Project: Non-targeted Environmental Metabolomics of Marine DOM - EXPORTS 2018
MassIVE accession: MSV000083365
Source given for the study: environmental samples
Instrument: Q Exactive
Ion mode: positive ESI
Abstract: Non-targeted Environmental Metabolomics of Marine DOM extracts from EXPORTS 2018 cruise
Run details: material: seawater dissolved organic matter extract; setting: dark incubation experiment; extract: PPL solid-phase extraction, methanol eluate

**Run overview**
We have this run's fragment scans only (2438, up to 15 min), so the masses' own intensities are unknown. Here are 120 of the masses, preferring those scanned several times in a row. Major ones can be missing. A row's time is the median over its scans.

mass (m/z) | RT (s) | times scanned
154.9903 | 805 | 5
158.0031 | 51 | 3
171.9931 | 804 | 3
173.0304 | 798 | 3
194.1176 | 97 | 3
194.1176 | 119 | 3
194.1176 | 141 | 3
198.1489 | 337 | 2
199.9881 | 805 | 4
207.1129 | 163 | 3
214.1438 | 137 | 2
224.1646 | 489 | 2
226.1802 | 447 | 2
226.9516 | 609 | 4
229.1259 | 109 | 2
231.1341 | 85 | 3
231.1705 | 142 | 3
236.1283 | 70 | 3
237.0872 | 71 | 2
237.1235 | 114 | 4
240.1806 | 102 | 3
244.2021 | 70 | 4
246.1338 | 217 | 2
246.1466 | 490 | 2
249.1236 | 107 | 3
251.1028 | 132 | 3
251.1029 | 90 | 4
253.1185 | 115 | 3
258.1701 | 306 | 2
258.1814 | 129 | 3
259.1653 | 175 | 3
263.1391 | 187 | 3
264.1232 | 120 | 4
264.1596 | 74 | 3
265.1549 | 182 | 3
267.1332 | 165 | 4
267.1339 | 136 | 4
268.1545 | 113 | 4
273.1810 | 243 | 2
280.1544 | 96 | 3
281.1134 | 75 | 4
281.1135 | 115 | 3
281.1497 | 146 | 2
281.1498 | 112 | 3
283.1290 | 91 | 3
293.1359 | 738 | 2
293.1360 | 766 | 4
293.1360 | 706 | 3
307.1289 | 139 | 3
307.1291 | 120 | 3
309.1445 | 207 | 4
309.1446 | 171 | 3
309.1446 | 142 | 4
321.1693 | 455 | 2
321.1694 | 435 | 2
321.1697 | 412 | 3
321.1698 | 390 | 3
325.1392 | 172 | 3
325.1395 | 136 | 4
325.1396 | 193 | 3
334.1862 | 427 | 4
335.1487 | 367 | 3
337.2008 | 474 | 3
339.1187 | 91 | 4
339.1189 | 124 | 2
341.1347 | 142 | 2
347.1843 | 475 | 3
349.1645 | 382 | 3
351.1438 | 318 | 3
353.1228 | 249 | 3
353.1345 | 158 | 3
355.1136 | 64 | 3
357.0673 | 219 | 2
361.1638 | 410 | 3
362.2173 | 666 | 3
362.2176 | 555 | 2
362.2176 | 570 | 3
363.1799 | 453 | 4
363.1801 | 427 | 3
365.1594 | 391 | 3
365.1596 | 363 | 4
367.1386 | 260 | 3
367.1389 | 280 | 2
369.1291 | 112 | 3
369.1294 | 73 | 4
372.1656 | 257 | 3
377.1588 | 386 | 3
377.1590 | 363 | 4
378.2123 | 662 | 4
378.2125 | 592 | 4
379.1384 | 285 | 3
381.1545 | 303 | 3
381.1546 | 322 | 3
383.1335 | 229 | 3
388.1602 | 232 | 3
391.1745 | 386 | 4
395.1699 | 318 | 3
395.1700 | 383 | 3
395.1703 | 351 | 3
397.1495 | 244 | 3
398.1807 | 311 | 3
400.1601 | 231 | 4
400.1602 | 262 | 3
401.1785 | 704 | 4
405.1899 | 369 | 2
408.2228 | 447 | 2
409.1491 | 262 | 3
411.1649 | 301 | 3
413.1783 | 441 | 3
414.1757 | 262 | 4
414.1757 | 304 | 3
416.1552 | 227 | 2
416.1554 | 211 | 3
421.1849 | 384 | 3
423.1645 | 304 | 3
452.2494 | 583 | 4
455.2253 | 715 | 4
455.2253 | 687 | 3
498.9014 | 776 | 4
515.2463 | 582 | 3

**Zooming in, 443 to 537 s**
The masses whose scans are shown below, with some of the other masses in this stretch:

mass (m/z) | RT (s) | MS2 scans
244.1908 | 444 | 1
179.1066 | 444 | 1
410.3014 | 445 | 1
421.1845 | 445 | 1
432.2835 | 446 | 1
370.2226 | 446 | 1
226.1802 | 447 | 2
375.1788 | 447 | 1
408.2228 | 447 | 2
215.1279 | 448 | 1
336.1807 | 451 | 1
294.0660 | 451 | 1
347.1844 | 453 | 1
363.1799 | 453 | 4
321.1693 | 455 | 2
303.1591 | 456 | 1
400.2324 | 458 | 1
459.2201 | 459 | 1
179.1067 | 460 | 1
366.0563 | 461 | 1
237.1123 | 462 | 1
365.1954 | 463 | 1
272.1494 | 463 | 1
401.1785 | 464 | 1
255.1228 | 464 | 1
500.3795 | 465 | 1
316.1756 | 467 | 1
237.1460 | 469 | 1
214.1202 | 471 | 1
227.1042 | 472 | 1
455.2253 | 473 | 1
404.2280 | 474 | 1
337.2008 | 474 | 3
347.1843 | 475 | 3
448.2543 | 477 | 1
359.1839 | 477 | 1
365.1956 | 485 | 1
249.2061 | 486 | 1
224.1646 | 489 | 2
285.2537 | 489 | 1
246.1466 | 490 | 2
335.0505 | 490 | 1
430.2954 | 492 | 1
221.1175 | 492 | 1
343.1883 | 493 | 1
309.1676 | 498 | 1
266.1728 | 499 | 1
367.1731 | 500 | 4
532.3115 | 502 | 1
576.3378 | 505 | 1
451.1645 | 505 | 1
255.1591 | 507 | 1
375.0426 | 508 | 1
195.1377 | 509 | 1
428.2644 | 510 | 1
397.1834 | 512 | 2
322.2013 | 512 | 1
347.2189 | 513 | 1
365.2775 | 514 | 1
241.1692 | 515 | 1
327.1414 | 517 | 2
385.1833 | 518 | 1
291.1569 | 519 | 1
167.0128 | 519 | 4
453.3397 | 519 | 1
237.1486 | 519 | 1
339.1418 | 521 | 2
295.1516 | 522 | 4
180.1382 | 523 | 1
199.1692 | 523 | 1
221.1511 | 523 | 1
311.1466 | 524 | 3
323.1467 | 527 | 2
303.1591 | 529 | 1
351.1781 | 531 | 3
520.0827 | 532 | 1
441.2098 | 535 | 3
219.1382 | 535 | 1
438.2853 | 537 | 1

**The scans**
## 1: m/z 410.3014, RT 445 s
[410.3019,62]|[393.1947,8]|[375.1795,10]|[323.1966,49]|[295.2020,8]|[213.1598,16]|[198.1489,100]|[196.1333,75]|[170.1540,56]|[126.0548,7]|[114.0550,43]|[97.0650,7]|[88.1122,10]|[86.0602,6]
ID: Likely formula C22H39N3O4 ([M+H]+, ion C22H40N3O4+). Estimated probability 0.85.
Annotated peaks: m/z 86.0602 C4H8NO+; m/z 88.1122 C5H14N+; m/z 97.0650 C6H9O+; m/z 114.0550 C5H8NO2+; m/z 126.0548 C6H8NO2+; m/z 170.1540 C10H20NO+; m/z 196.1333 C11H18NO2+; m/z 198.1489 C11H20NO2+; m/z 213.1598 C11H21N2O2+; m/z 295.2020 C16H27N2O3+; m/z 323.1966 C17H27N2O4+ (C5H13N lost); m/z 410.3019 C22H40N3O4+ precursor

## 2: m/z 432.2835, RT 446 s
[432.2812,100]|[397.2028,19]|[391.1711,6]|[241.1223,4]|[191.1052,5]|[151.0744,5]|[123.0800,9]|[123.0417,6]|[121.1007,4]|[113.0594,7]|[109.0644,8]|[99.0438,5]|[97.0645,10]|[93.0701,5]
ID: Elutes with scan 1, and the two masses fit one molecule, C22H39N3O4, as [M+H]+ there and [M+Na]+ here. So this ion is probably C22H39N3NaO4+.
Annotated peaks: m/z 93.0701 C7H9+; m/z 97.0645 C6H9O+; m/z 99.0438 C5H7O2+; m/z 109.0644 C7H9O+; m/z 113.0594 C6H9O2+; m/z 121.1007 C9H13+; m/z 123.0417 C5H8NaO2+; m/z 151.0744 C7H9N3O+•; m/z 432.2812 C22H39N3NaO4+ precursor

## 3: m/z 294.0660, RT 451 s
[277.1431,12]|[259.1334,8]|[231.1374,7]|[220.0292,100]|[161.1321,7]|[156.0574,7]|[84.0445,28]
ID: Fragments with one fitting formula: 84.0445 C4H6NO+. Ranked ion formulas (unconfirmed): C12H18Cl2NO3+ 0.21.

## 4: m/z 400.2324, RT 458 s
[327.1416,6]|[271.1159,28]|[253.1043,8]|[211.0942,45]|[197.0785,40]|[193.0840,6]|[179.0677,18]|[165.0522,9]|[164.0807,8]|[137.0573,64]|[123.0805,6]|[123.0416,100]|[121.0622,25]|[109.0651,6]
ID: Fragments with one fitting formula: 109.0651 C7H9O+.

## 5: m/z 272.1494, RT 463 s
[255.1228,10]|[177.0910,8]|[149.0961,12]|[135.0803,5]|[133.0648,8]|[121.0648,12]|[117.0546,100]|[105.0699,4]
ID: Composition C13H22NO5+; not identified further. Estimated probability 0.99.
Annotated peaks: m/z 105.0699 C8H9+; m/z 117.0546 C5H9O3+; m/z 121.0648 C8H9O+; m/z 133.0648 C9H9O+; m/z 135.0803 C9H11O+; m/z 149.0961 C10H13O+; m/z 177.0910 C11H13O2+; m/z 255.1228 C13H19O5+ (NH3 lost)

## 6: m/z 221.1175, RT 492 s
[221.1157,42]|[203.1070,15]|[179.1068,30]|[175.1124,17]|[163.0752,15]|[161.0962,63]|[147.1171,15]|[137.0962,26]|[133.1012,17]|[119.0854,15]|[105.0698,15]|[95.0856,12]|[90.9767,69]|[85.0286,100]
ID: Likely formula C13H16O3 ([M+H]+, ion C13H17O3+). Estimated probability 0.71.
Annotated peaks: m/z 85.0286 C4H5O2+; m/z 95.0856 C7H11+; m/z 105.0698 C8H9+; m/z 119.0854 C9H11+; m/z 133.1012 C10H13+ (C3H4O3 lost); m/z 137.0962 C9H13O+ (C4H4O2 lost); m/z 147.1171 C11H15+ (C2H2O3 lost); m/z 161.0962 C11H13O+ (C2H4O2 lost); m/z 163.0752 C10H11O2+ (C3H6O lost); m/z 175.1124 C12H15O+ (CH2O2 lost); m/z 179.1068 C11H15O2+ (C2H2O lost); m/z 203.1070 C13H15O2+ (H2O lost); m/z 221.1157 C13H17O3+ precursor

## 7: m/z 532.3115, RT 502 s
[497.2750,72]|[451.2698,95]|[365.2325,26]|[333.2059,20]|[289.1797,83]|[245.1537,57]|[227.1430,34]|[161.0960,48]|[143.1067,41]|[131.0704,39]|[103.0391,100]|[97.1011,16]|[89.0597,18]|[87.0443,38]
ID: Likely formula C26H42O10 ([M+NH4]+, ion C26H46NO10+). Estimated probability 0.93.
Annotated peaks: m/z 87.0443 C4H7O2+; m/z 89.0597 C4H9O2+; m/z 97.1011 C7H13+; m/z 103.0391 C4H7O3+; m/z 131.0704 C6H11O3+; m/z 143.1067 C8H15O2+; m/z 161.0960 C11H13O+; m/z 227.1430 C16H19O+; m/z 245.1537 C16H21O2+; m/z 289.1797 C18H25O3+; m/z 365.2325 C21H33O5+; m/z 451.2698 C25H39O7+; m/z 497.2750 C26H41O9+ (H2O + NH3 lost)

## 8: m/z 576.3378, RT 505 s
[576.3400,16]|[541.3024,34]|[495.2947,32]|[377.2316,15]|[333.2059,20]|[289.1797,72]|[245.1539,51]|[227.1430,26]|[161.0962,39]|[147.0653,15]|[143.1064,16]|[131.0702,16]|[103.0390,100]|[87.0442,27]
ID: Likely formula C28H46O11 ([M+NH4]+, ion C28H50NO11+). Estimated probability 0.98.
Annotated peaks: m/z 87.0442 C4H7O2+; m/z 103.0390 C4H7O3+; m/z 131.0702 C6H11O3+; m/z 143.1064 C8H15O2+; m/z 147.0653 C6H11O4+; m/z 161.0962 C11H13O+; m/z 227.1430 C16H19O+; m/z 245.1539 C16H21O2+; m/z 289.1797 C18H25O3+; m/z 495.2947 C27H43O8+; m/z 541.3024 C28H45O10+ (H2O + NH3 lost); m/z 576.3400 C28H50NO11+ precursor

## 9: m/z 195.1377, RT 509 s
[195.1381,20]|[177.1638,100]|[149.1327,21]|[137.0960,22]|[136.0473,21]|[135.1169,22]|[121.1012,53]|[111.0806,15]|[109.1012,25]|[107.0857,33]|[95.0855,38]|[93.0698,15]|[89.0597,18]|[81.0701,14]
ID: Likely formula C12H18O2 ([M+H]+, ion C12H19O2+). Estimated probability 0.86.
Annotated peaks: m/z 81.0701 C6H9+; m/z 93.0698 C7H9+; m/z 95.0855 C7H11+; m/z 107.0857 C8H11+ (C4H8O2 lost); m/z 109.1012 C8H13+ (C4H6O2 lost); m/z 111.0806 C7H11O+ (C5H8O lost); m/z 121.1012 C9H13+ (C3H6O2 lost); m/z 135.1169 C10H15+ (C2H4O2 lost); m/z 137.0960 C9H13O+ (C3H6O lost); m/z 149.1327 C11H17+ (CH2O2 lost); m/z 195.1381 C12H19O2+ precursor

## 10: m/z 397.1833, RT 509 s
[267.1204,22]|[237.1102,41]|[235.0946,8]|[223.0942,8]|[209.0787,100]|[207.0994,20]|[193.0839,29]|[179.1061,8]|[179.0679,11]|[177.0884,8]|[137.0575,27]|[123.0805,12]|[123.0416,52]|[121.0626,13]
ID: Ranked ion formulas (unconfirmed): C18H30NaO8+ 0.26.

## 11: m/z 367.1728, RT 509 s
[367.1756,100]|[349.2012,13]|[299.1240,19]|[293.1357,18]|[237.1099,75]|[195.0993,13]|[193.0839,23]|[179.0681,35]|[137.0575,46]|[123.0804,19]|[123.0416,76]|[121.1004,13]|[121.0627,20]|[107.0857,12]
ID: Fragments with one fitting formula: 107.0857 C8H11+. Ranked ion formulas (unconfirmed): C17H28NaO7+ 0.14.

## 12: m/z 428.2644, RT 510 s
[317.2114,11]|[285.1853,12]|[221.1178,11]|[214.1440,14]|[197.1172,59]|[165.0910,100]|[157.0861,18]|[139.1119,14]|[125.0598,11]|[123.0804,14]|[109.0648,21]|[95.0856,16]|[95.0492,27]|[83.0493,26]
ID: Likely formula C22H37NO7 ([M+H]+, ion C22H38NO7+). Estimated probability 0.89.
Annotated peaks: m/z 83.0493 C5H7O+; m/z 95.0492 C6H7O+; m/z 95.0856 C7H11+; m/z 109.0648 C7H9O+; m/z 125.0598 C7H9O2+; m/z 139.1119 C9H15O+; m/z 157.0861 C8H13O3+; m/z 165.0910 C10H13O2+; m/z 197.1172 C11H17O3+; m/z 214.1440 C11H20NO3+; m/z 221.1178 C13H17O3+; m/z 285.1853 C19H25O2+; m/z 317.2114 C20H29O3+

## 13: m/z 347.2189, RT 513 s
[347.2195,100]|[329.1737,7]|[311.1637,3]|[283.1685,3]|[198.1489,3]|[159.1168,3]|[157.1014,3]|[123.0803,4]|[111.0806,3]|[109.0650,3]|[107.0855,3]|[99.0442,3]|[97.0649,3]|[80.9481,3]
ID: Composition C19H32NaO4+; not identified further. This ion alone may not settle the call. Estimated probability 0.97.
Annotated peaks: m/z 97.0649 C6H9O+; m/z 99.0442 C5H7O2+; m/z 107.0855 C8H11+; m/z 109.0650 C7H9O+; m/z 111.0806 C7H11O+; m/z 157.1014 C12H13+; m/z 159.1168 C12H15+; m/z 347.2195 C19H32NaO4+ precursor

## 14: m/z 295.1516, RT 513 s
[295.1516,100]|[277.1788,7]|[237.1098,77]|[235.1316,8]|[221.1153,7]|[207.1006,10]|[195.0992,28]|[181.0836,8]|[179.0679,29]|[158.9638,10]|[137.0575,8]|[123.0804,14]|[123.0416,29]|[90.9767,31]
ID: Ion formula probably C14H24NaO5+. Estimated probability 0.58.
Annotated peaks: m/z 123.0416 C5H8NaO2+; m/z 137.0575 C6H10NaO2+; m/z 179.0679 C8H12NaO3+; m/z 181.0836 C8H14NaO3+; m/z 195.0992 C9H16NaO3+; m/z 221.1153 C11H18NaO3+ (C3H6O2 lost); m/z 237.1098 C11H18NaO4+ (C3H6O lost); m/z 295.1516 C14H24NaO5+ precursor

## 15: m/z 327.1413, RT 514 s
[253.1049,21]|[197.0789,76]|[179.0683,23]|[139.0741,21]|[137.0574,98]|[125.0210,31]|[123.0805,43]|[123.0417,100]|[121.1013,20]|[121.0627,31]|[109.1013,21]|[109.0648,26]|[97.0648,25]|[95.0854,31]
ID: Fragments with one fitting formula: 121.1013 C9H13+, 109.1013 C8H13+, 109.0648 C7H9O+, 97.0648 C6H9O+, 95.0854 C7H11+. Ranked ion formulas (unconfirmed): C14H24NaO7+ 0.23.

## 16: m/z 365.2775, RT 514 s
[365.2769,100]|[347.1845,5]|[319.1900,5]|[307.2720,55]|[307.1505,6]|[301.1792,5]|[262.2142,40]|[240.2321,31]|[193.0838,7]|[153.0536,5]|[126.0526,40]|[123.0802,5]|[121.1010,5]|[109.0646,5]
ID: Likely Lauramidopropyl betaine, CCCCCCCCCCCC(=O)NCCC[N+](C)(C)CC(=O)[O-] or a close isomer (C19H38N2O3, [M+Na]+). Estimated probability 0.86.
Annotated peaks: m/z 109.0646 C7H9O+; m/z 121.1010 C9H13+; m/z 126.0526 C4H9NNaO2+; m/z 193.0838 C9H14NaO3+; m/z 240.2321 C15H30NO+; m/z 262.2142 C15H29NNaO+; m/z 307.2720 C17H36N2NaO+ (C2H2O2 lost); m/z 365.2769 C19H38N2NaO3+ precursor

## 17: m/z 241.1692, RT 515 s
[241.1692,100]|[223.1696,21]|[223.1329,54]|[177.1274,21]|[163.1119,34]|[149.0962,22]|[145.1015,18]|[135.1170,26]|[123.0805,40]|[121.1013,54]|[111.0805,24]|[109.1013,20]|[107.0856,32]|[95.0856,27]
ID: Fragments with one fitting formula: 145.1015 C11H13+, 135.1170 C10H15+, 121.1013 C9H13+, 109.1013 C8H13+, 107.0856 C8H11+, 95.0856 C7H11+.

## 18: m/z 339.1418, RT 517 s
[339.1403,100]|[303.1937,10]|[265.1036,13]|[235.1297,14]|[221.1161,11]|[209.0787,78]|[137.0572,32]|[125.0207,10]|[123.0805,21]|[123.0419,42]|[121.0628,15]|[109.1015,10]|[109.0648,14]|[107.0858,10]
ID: Likely formula C15H24O7 ([M+Na]+, ion C15H24NaO7+). Estimated probability 0.83.
Annotated peaks: m/z 107.0858 C8H11+; m/z 109.0648 C7H9O+; m/z 109.1015 C8H13+; m/z 121.0628 C6H10NaO+; m/z 123.0419 C5H8NaO2+; m/z 125.0207 C4H6NaO3+; m/z 137.0572 C6H10NaO2+; m/z 209.0787 C9H14NaO4+; m/z 235.1297 C12H20NaO3+; m/z 339.1403 C15H24NaO7+ precursor

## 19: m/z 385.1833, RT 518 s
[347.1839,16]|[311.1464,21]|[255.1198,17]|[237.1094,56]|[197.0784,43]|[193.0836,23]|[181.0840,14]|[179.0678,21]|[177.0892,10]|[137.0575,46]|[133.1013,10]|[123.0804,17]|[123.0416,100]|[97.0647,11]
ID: Ion formula probably C17H30NaO8+. Estimated probability 0.62.
Annotated peaks: m/z 97.0647 C6H9O+; m/z 123.0416 C5H8NaO2+; m/z 133.1013 C10H13+; m/z 137.0575 C6H10NaO2+; m/z 177.0892 C9H14NaO2+; m/z 179.0678 C8H12NaO3+; m/z 181.0840 C8H14NaO3+; m/z 193.0836 C9H14NaO3+; m/z 197.0784 C8H14NaO4+; m/z 237.1094 C11H18NaO4+; m/z 255.1198 C11H20NaO5+; m/z 311.1464 C14H24NaO6+ (C3H6O2 lost)

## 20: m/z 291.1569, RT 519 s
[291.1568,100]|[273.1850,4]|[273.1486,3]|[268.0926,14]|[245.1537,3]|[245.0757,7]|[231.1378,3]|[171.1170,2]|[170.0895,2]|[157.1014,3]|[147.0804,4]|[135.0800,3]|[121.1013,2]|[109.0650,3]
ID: Ion formula probably C15H24NaO4+. This spectrum alone may not be enough to confirm it. Estimated probability 0.55.
Annotated peaks: m/z 109.0650 C7H9O+; m/z 121.1013 C9H13+; m/z 135.0800 C9H11O+; m/z 147.0804 C10H11O+; m/z 157.1014 C12H13+; m/z 171.1170 C13H15+; m/z 231.1378 C15H19O2+; m/z 291.1568 C15H24NaO4+ precursor

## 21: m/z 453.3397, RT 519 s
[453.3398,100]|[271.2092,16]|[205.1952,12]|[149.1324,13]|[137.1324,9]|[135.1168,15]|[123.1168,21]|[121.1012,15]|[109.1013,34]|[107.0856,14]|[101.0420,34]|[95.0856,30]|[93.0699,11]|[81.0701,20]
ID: Ranked ion formulas (unconfirmed): C27H49O3S+ 0.76. Under C27H49O3S+: peaks explained: 271.2092 C16H31OS+, 205.1952 C15H25+, 149.1324 C11H17+, 137.1324 C10H17+, 135.1168 C10H15+, 123.1168 C9H15+, 121.1012 C9H13+, 109.1013 C8H13+, 107.0856 C8H11+, 101.0420 C5H9S+, 95.0856 C7H11+, 93.0699 C7H9+, 81.0701 C6H9+.

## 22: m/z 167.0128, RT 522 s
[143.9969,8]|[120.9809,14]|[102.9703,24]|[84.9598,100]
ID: Likely inorganic or metal-containing ion. Estimated probability 0.80.

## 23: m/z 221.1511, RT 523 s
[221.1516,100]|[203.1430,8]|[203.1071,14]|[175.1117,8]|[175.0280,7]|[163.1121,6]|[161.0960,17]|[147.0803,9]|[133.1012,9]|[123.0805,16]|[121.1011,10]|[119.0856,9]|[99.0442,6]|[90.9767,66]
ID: Likely formula C12H22O2 ([M+Na]+, ion C12H22NaO2+).

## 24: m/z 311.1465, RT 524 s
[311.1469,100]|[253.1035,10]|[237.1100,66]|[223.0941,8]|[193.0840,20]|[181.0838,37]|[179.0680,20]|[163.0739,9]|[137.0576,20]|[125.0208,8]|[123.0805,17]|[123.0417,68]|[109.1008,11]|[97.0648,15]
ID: Likely formula C14H24O6 ([M+Na]+, ion C14H24NaO6+). Estimated probability 0.84.
Annotated peaks: m/z 97.0648 C6H9O+; m/z 109.1008 C8H13+; m/z 123.0417 C5H8NaO2+; m/z 125.0208 C4H6NaO3+; m/z 137.0576 C6H10NaO2+; m/z 163.0739 C8H12NaO2+; m/z 179.0680 C8H12NaO3+; m/z 181.0838 C8H14NaO3+; m/z 193.0840 C9H14NaO3+; m/z 223.0941 C10H16NaO4+ (C4H8O2 lost); m/z 237.1100 C11H18NaO4+ (C3H6O2 lost); m/z 311.1469 C14H24NaO6+ precursor

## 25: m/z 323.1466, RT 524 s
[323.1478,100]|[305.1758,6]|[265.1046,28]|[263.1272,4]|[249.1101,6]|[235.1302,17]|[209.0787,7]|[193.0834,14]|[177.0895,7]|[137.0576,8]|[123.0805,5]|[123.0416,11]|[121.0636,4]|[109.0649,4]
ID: Likely formula C15H24O6 ([M+Na]+, ion C15H24NaO6+). Estimated probability 0.84.
Annotated peaks: m/z 109.0649 C7H9O+; m/z 123.0416 C5H8NaO2+; m/z 137.0576 C6H10NaO2+; m/z 177.0895 C9H14NaO2+; m/z 193.0834 C9H14NaO3+; m/z 209.0787 C9H14NaO4+; m/z 235.1302 C12H20NaO3+ (C3H4O3 lost); m/z 249.1101 C12H18NaO4+ (C3H6O2 lost); m/z 263.1272 C15H19O4+; m/z 265.1046 C12H18NaO5+ (C3H6O lost); m/z 323.1478 C15H24NaO6+ precursor

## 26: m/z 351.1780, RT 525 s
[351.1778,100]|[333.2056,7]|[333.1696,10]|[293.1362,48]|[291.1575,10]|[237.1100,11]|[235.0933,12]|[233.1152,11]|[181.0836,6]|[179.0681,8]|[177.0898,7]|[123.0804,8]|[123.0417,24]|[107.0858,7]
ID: Likely formula C17H28O6 ([M+Na]+, ion C17H28NaO6+). A better scan would help confirm this. Estimated probability 0.82.
Annotated peaks: m/z 107.0858 C8H11+; m/z 123.0417 C5H8NaO2+; m/z 179.0681 C8H12NaO3+; m/z 181.0836 C8H14NaO3+; m/z 233.1152 C12H18NaO3+; m/z 235.0933 C11H16NaO4+; m/z 237.1100 C11H18NaO4+; m/z 291.1575 C15H24NaO4+ (C2H4O2 lost); m/z 293.1362 C14H22NaO5+ (C3H6O lost); m/z 351.1778 C17H28NaO6+ precursor

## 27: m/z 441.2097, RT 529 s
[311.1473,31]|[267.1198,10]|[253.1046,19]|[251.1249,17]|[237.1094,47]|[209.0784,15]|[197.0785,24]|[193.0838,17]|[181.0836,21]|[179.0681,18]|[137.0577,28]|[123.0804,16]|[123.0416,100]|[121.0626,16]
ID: Likely formula C20H34O9 ([M+Na]+, ion C20H34NaO9+). Estimated probability 0.84.
Annotated peaks: m/z 121.0626 C6H10NaO+; m/z 123.0416 C5H8NaO2+; m/z 137.0577 C6H10NaO2+; m/z 179.0681 C8H12NaO3+; m/z 181.0836 C8H14NaO3+; m/z 193.0838 C9H14NaO3+; m/z 197.0785 C8H14NaO4+; m/z 209.0784 C9H14NaO4+; m/z 237.1094 C11H18NaO4+; m/z 251.1249 C12H20NaO4+; m/z 253.1046 C11H18NaO5+; m/z 267.1198 C12H20NaO5+; m/z 311.1473 C14H24NaO6+

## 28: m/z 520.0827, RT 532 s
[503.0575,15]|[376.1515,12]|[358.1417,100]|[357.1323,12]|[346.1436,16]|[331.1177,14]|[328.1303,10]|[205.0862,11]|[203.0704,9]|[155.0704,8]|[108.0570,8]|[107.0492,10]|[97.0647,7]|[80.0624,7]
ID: Precursor loses NH3 to 503.0575. Fragments with one fitting formula: 155.0704 C8H11O3+, 107.0492 C7H7O+, 97.0647 C6H9O+.

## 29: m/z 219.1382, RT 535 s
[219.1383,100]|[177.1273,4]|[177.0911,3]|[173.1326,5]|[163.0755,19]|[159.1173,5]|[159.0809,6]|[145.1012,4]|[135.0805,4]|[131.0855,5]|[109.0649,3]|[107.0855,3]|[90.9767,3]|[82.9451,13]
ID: Likely formula C14H18O2 ([M+H]+, ion C14H19O2+). Estimated probability 0.70.
Structure candidates for C14H18O2 [M+H]+, most likely first: 2,6,6-trimethyltricyclo[5.3.1.01,5]undec-4-ene-3,8-dione, CC1C(=O)C=C2C(C)(C)C3CC21CCC3=O 0.06; 5,9-dimethyltricyclo[7.2.1.01,6]dodec-5-ene-4,10-dione, CC1=C2CCC3(C)CC2(CCC1=O)CC3=O 0.04; not listed 0.90
Annotated peaks: m/z 107.0855 C8H11+; m/z 109.0649 C7H9O+; m/z 131.0855 C10H11+ (C4H8O2 lost); m/z 135.0805 C9H11O+ (C5H8O lost); m/z 145.1012 C11H13+ (C3H6O2 lost); m/z 159.0809 C11H11O+ (C3H8O lost); m/z 159.1173 C12H15+ (C2H4O2 lost); m/z 163.0755 C10H11O2+ (C4H8 lost); m/z 173.1326 C13H17+ (CH2O2 lost); m/z 177.0911 C11H13O2+ (C3H6 lost); m/z 177.1273 C12H17O+ (C2H2O lost); m/z 219.1383 C14H19O2+ precursor

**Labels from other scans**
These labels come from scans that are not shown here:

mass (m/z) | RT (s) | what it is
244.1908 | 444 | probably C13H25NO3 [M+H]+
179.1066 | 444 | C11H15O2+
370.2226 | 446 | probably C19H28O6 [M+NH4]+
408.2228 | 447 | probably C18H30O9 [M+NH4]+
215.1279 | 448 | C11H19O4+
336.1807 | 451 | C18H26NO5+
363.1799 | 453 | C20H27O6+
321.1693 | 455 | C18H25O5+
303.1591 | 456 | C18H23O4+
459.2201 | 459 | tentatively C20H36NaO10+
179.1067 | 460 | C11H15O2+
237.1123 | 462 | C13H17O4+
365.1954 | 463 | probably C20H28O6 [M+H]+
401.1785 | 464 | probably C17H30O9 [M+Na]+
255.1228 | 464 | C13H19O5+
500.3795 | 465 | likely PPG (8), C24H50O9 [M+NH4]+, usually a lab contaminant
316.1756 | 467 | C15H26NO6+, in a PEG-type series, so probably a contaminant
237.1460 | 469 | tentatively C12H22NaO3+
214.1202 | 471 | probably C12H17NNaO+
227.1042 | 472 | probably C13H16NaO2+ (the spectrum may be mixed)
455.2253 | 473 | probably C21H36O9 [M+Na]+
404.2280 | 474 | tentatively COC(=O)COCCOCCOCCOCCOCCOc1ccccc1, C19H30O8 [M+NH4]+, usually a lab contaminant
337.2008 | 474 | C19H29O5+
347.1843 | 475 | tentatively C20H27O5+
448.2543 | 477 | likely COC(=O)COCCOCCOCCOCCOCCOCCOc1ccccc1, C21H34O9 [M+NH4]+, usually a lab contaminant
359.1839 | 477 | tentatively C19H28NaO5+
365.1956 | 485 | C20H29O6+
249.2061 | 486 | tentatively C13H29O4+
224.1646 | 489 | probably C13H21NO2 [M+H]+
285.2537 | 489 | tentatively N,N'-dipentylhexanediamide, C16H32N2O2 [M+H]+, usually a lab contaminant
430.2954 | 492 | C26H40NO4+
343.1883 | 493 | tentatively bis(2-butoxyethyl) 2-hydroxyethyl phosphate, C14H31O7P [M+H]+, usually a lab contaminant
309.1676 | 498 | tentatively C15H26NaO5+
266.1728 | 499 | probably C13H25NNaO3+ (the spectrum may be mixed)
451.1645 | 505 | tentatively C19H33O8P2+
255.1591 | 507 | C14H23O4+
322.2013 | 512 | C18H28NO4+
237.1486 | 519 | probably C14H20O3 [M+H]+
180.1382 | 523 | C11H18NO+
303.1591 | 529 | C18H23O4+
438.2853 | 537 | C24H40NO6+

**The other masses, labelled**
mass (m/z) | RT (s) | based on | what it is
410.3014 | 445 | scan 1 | probably C22H39N3O4 [M+H]+
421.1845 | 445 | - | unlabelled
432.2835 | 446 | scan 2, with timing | probably [M+Na]+ of the molecule that gives 410.3014 (C22H39N3O4)
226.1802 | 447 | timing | probably [M+H-H2O]+ of the molecule that gives 244.1908 (C13H25NO3)
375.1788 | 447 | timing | probably [M+Na]+ of the molecule that gives 370.2226 (C19H28O6)
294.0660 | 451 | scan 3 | unlabelled
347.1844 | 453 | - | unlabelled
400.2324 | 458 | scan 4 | unlabelled
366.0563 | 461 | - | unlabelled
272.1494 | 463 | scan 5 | C13H22NO5+, in a PEG-type series, so probably a contaminant
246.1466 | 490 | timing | probably [M+Na]+ of the molecule that gives 224.1646 (C13H21NO2)
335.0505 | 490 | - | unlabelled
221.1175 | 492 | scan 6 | probably C13H16O3 [M+H]+
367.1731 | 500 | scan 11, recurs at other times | unlabelled (perhaps background, or a peak's tail)
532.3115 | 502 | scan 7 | probably C26H42O10 [M+NH4]+
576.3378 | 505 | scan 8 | probably C28H46O11 [M+NH4]+
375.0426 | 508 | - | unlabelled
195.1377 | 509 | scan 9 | probably C12H18O2 [M+H]+
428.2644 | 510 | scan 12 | probably C22H37NO7 [M+H]+
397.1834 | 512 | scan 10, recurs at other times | unlabelled (perhaps background, or a peak's tail)
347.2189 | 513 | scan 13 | probably C19H32NaO4+
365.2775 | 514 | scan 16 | likely Lauramidopropyl betaine or an isomer, C19H38N2O3 [M+Na]+, usually a lab contaminant
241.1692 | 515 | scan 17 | unlabelled
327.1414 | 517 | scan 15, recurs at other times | unlabelled (perhaps background, or a peak's tail)
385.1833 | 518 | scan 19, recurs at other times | tentatively C17H30NaO8+ (perhaps background, or a peak's tail)
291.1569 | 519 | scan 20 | tentatively C15H24NaO4+
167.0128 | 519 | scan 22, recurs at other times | probably an inorganic or metal-containing ion (perhaps background, or a peak's tail)
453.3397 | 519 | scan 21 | unlabelled
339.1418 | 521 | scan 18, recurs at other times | probably C15H24O7 [M+Na]+ (perhaps background, or a peak's tail)
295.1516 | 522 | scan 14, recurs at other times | tentatively C14H24NaO5+ (perhaps background, or a peak's tail)
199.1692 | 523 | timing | probably [M+H]+ of the molecule that gives 221.1511 (C12H22O2)
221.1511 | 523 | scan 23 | probably C12H22O2 [M+Na]+
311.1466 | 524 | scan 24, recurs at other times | probably C14H24O6 [M+Na]+ (perhaps background, or a peak's tail)
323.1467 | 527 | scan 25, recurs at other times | probably C15H24O6 [M+Na]+ (perhaps background, or a peak's tail)
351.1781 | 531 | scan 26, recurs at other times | probably C17H28O6 [M+Na]+ (perhaps background, or a peak's tail)
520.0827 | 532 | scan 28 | unlabelled
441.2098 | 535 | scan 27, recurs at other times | probably C20H34O9 [M+Na]+ (perhaps background, or a peak's tail)
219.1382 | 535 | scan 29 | probably C14H18O2 [M+H]+

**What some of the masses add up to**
- At 444 s, 2 masses probably come from one molecule, C13H25NO3: 244.1908 [M+H]+ and 226.1802 [M+H-H2O]+.
- At 445 s, 2 masses probably come from one molecule, C22H39N3O4: 410.3014 [M+H]+ and 432.2835 [M+Na]+.
- At 446 s, 2 masses probably come from one molecule, C19H28O6: 370.2226 [M+NH4]+ and 375.1788 [M+Na]+.
- At 489 s, 2 masses probably come from one molecule, C13H21NO2: 224.1646 [M+H]+ and 246.1466 [M+Na]+.
- At 523 s, 2 masses probably come from one molecule, C12H22O2: 221.1511 [M+Na]+ and 199.1692 [M+H]+.